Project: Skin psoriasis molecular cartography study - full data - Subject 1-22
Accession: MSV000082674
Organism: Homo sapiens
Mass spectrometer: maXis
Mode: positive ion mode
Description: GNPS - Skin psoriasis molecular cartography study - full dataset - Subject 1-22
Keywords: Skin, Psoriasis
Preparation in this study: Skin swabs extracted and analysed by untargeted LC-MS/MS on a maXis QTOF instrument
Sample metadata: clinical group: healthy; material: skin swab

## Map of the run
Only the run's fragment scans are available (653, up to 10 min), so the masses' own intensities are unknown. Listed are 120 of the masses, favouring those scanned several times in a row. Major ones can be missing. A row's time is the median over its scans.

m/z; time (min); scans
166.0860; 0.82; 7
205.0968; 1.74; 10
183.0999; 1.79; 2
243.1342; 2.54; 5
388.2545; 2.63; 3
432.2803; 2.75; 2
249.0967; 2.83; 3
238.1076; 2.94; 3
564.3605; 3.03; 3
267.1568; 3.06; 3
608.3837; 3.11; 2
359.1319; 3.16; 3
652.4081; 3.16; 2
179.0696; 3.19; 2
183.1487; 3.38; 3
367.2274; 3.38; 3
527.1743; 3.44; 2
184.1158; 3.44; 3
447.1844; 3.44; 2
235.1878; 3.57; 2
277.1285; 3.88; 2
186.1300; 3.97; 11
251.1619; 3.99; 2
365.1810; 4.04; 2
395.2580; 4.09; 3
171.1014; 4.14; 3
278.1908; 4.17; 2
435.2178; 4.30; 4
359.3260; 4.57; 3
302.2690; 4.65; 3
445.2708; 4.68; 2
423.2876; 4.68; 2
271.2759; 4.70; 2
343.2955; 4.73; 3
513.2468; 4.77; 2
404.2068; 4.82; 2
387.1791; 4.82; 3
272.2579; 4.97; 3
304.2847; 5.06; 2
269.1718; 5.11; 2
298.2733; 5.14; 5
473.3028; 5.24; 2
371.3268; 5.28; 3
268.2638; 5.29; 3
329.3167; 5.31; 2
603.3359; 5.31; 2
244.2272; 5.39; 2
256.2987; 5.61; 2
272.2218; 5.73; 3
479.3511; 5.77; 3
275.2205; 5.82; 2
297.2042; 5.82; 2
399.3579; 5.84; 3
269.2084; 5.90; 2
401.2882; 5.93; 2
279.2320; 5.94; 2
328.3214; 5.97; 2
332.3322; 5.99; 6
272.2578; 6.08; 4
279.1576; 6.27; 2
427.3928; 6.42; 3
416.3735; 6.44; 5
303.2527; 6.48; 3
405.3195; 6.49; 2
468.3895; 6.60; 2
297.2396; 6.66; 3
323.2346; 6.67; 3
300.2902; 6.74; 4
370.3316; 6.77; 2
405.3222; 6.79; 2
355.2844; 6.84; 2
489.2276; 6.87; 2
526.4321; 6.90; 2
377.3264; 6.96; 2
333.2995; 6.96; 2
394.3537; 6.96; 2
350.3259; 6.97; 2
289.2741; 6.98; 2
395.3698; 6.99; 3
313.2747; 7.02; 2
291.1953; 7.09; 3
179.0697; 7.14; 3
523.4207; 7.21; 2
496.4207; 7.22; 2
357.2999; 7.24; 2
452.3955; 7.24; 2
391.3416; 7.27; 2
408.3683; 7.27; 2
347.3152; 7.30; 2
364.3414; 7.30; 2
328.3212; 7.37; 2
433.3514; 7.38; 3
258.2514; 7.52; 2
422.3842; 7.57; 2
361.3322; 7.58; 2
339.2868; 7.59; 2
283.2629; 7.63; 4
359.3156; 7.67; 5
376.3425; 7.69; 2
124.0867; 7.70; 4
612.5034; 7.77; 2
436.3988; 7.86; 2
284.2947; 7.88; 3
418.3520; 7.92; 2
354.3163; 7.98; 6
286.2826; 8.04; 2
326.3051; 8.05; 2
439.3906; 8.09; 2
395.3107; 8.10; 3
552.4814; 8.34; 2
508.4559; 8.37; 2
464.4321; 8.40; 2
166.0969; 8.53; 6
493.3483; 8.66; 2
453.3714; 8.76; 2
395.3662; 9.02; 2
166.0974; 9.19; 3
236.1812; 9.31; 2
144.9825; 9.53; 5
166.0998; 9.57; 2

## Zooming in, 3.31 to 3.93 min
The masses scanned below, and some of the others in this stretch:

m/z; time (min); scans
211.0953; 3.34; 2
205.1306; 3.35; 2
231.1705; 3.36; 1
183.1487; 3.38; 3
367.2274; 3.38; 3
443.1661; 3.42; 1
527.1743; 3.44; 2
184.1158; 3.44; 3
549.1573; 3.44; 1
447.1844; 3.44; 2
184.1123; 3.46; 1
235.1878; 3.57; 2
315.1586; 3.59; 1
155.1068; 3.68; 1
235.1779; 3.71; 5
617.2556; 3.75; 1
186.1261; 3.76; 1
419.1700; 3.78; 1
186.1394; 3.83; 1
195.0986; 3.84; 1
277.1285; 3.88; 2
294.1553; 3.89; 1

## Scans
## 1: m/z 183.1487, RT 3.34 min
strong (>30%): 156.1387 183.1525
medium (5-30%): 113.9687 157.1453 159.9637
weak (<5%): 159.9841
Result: Losses from the precursor: HCN to 156.1387. Low-mass fragments fit 156.1387 C9H18NO+. Formula candidates: C10H19N2O+, score 0.42. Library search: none.

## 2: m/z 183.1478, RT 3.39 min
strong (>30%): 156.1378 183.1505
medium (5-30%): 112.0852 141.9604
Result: Ion C10H19N2O+, likely [M+H]+ of C10H18N2O; structure open. A better scan would help confirm this.
Assigned peaks:
m/z 183.1505 C10H19N2O+ precursor
m/z 156.1378 C9H18NO+ (HCN lost)

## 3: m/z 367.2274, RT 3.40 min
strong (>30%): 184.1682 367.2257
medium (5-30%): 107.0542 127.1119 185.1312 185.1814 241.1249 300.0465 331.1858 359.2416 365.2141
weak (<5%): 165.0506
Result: Ion formula probably C16H35N2O5S+.
Possible structures for C16H34N2O5S [M+H]+ (probability):
CCCCCCCC(=O)NCCC[N+](C)(C)CC(O)CS(=O)(=O)[O-] (42%)
something else (58%)
Assigned peaks:
m/z 367.2257 C16H35N2O5S+ precursor
m/z 241.1249 C13H21O2S+
m/z 185.1312 C14H17+
m/z 184.1682 C11H22NO+
m/z 127.1119 C8H15O+

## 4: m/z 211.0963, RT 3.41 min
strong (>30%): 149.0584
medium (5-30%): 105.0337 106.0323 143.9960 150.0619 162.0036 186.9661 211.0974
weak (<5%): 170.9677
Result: Likely 2-(2-Hydroxyethoxy)ethyl benzoate, O=C(OCCOCCO)c1ccccc1 (C11H14O4, [M+H]+). Class: Benzene and substituted derivatives. A better scan would help confirm this.
Possible structures for C11H14O4 [M+H]+ (probability):
2-(2-Hydroxyethoxy)ethyl benzoate, O=C(OCCOCCO)c1ccccc1 (76%)
something else (24%)
Assigned peaks:
m/z 211.0974 C11H15O4+ precursor
m/z 149.0584 C9H9O2+ (*CCOC(=O)c1ccccc1)
m/z 105.0337 C7H5O+ benzoyl

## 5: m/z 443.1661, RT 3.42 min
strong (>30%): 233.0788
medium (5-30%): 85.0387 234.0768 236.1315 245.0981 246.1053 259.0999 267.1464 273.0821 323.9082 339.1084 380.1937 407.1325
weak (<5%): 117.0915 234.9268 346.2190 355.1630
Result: Elutes with scan 4, and the two masses fit one molecule, C11H14O4, as [M+H]+ there and [2M+Na]+ here. That would make the ion C22H28NaO8+.
Assigned peaks:
m/z 339.1084 C16H19O8+
m/z 245.0981 C9H18NaO6+

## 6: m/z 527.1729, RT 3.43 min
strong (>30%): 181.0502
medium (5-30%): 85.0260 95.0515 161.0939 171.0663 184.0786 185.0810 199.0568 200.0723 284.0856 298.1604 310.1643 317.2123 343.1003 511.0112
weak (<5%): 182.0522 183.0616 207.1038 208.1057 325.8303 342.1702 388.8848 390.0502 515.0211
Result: Ion formula probably C24H31O13+.
Possible structures for C24H30O13 [M+H]+ (probability):
COc1cc(C(=O)OCC2OC(Oc3cc(OC)c(OC)c(OC)c3)C(O)C(O)C2O)cc(OC)c1O (21%)
something else (79%)
Assigned peaks:
m/z 343.1003 C15H19O9+
m/z 317.2123 C20H29O3+
m/z 185.0810 C9H13O4+
m/z 181.0502 C9H9O4+
m/z 171.0663 C8H11O4+

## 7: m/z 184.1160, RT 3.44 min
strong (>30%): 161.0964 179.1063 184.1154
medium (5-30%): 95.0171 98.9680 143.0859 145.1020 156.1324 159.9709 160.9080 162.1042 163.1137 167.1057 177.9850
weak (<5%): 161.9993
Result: No confident formula. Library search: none.

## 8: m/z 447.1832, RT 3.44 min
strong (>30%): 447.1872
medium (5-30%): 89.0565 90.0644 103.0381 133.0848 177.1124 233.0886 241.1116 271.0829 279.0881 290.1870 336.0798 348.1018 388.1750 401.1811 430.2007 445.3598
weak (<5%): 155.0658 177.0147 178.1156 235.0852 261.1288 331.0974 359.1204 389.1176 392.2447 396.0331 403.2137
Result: Ion formula probably C20H31O11+. A better scan would help confirm this.

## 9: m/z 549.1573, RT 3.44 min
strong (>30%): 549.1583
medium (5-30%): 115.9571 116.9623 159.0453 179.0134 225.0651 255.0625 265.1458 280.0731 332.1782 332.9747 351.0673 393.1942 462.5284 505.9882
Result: Ion formula probably C24H30NaO13+. A better scan would help confirm this.

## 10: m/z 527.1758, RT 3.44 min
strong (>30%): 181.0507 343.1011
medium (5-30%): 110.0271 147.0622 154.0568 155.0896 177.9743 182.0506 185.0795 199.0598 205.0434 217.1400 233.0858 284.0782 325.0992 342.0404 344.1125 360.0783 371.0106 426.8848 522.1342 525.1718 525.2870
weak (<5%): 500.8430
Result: Ion C24H31O13+, likely [M+H]+ of C24H30O13; structure open. A better scan would help confirm this.
Possible structures for C24H30O13 [M+H]+ (probability):
COc1cc(C(=O)OCC2OC(Oc3cc(OC)c(OC)c(OC)c3)C(O)C(O)C2O)cc(OC)c1O (15%)
something else (85%)
Assigned peaks:
m/z 344.1125 C15H20O9+•
m/z 343.1011 C15H19O9+
m/z 199.0598 C9H11O5+
m/z 185.0795 C9H13O4+
m/z 181.0507 C9H9O4+
m/z 177.9743 C4H2O8+•

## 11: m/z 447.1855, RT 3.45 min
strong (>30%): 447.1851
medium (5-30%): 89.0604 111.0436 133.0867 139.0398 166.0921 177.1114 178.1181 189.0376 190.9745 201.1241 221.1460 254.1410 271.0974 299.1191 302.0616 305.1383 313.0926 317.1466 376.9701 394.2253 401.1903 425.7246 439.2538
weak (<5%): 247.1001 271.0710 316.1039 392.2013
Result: Ion formula probably C20H31O11+. A better scan would help confirm this.

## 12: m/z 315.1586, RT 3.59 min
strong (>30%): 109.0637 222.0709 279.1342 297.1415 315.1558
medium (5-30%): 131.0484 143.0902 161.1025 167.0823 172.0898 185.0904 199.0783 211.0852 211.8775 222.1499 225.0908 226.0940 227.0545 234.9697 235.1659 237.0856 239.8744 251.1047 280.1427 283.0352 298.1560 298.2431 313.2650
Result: Ion C19H23O4+, likely [M+H]+ of C19H22O4; structure open. Some main peaks are unassigned, so the spectrum may be mixed.

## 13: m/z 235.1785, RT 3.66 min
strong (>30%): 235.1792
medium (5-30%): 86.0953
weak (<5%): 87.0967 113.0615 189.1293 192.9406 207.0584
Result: Low-mass fragments fit 86.0953 C5H12N+. Commonly read as 86.0953 (leucine or isoleucine immonium), though other structures fit. Formula candidates: C14H23N2O+, score 0.13. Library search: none.

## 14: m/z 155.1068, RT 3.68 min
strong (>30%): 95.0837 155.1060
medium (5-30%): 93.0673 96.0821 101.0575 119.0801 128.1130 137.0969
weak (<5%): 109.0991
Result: Ion formula C9H15O2+; adduct and structure open. A better scan would help confirm this. Some main peaks are unassigned, so the spectrum may be mixed.

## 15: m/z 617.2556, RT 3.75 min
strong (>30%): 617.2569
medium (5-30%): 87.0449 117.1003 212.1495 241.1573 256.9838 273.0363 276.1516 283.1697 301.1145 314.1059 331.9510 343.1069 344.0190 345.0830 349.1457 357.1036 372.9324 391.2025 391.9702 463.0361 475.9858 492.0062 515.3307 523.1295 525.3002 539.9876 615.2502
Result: Ion formula probably C30H42NaO12+. A better scan would help confirm this.

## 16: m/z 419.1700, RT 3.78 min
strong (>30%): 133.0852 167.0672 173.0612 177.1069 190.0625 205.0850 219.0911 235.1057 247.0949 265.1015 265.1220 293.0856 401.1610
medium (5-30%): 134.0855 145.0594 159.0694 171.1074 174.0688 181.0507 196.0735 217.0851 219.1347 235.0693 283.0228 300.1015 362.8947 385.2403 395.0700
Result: Ion formula C22H27O8+; adduct and structure open. A better scan would help confirm this. Some main peaks are unassigned, so the spectrum may be mixed.

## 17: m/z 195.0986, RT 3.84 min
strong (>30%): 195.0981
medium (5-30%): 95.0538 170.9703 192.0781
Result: Ion formula probably C9H16NaO3+. A better scan would help confirm this.

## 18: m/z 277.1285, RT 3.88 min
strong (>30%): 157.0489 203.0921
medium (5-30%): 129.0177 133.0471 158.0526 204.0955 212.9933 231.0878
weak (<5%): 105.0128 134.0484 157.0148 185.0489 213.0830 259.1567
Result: Tentatively Triethyl citrate, CCOC(=O)CC(O)(CC(=O)OCC)C(=O)OCC (C12H20O7, [M+H]+). Class: Carboxylic acids and derivatives. A better scan would help confirm this.
Possible structures for C12H20O7 [M+H]+ (probability):
Triethyl citrate, CCOC(=O)CC(O)(CC(=O)OCC)C(=O)OCC (66%)
something else (34%)
Assigned peaks:
m/z 231.0878 C10H15O6+ (C2H6O lost)
m/z 203.0921 C9H15O5+ (C3H6O2 lost)
m/z 157.0489 C7H9O4+
m/z 129.0177 C5H5O4+

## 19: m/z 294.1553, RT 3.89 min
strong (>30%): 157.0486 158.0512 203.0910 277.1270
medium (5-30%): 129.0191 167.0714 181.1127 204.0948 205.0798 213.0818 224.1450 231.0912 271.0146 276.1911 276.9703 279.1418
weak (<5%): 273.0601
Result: Elutes with scan 18, and together they fit one molecule, C12H20O7, as [M+H]+ there and [M+NH4]+ here. Tentatively Triethyl citrate, CCOC(=O)CC(O)(CC(=O)OCC)C(=O)OCC or a related isomer (C12H20O7, [M+NH4]+). Another ion of the same compound would help confirm this.
Assigned peaks:
m/z 277.1270 C12H21O7+ (NH3 lost)
m/z 203.0910 C9H15O5+ (C3H9NO2 lost)
m/z 167.0714 C9H11O3+
m/z 157.0486 C7H9O4+
m/z 129.0191 C5H5O4+

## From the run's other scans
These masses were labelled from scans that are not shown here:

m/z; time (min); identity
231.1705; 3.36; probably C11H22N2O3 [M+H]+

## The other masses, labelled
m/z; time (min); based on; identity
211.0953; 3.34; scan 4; likely 2-(2-Hydroxyethoxy)ethyl benzoate, C11H14O4 [M+H]+, usually a lab contaminant
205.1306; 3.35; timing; probably [M+Na]+ of the molecule that gives 183.1487 (C10H18N2O)
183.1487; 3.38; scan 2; probably C10H18N2O [M+H]+
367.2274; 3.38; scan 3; tentatively C16H35N2O5S+
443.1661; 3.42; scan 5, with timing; probably [2M+Na]+ of the molecule that gives 211.0953 (likely 2-(2-Hydroxyethoxy)ethyl benzoate), usually a lab contaminant
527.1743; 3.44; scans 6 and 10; probably C24H30O13 [M+H]+
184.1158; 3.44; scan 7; no label
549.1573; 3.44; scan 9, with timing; probably [M+Na]+ of the molecule that gives 527.1743 (C24H30O13)
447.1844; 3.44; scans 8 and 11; tentatively C20H31O11+
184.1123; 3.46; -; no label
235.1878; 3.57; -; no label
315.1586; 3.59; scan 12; probably C19H22O4 [M+H]+ (the spectrum may be mixed)
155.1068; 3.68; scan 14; probably C9H15O2+ (the spectrum may be mixed)
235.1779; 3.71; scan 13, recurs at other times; no label (perhaps background, or a peak's tail)
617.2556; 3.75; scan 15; tentatively C30H42NaO12+
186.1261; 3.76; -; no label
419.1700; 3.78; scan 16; probably C22H27O8+ (the spectrum may be mixed)
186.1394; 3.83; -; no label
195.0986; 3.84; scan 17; tentatively C9H16NaO3+
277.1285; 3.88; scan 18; tentatively Triethyl citrate, C12H20O7 [M+H]+, usually a lab contaminant
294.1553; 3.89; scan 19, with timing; probably [M+NH4]+ of the molecule that gives 277.1285 (tentatively Triethyl citrate), usually a lab contaminant

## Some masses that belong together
- At 3.34 min, 2 masses probably come from one molecule, likely 2-(2-Hydroxyethoxy)ethyl benzoate (C11H14O4), usually a lab contaminant: 211.0953 [M+H]+ and 443.1661 [2M+Na]+.
- At 3.38 min, 2 masses probably come from one molecule, C10H18N2O: 183.1487 [M+H]+ and 205.1306 [M+Na]+.
- At 3.44 min, 2 masses probably come from one molecule, C24H30O13: 527.1743 [M+H]+ and 549.1573 [M+Na]+.
- At 3.88 min, 2 masses probably come from one molecule, tentatively Triethyl citrate (C12H20O7), usually a lab contaminant: 277.1285 [M+H]+ and 294.1553 [M+NH4]+.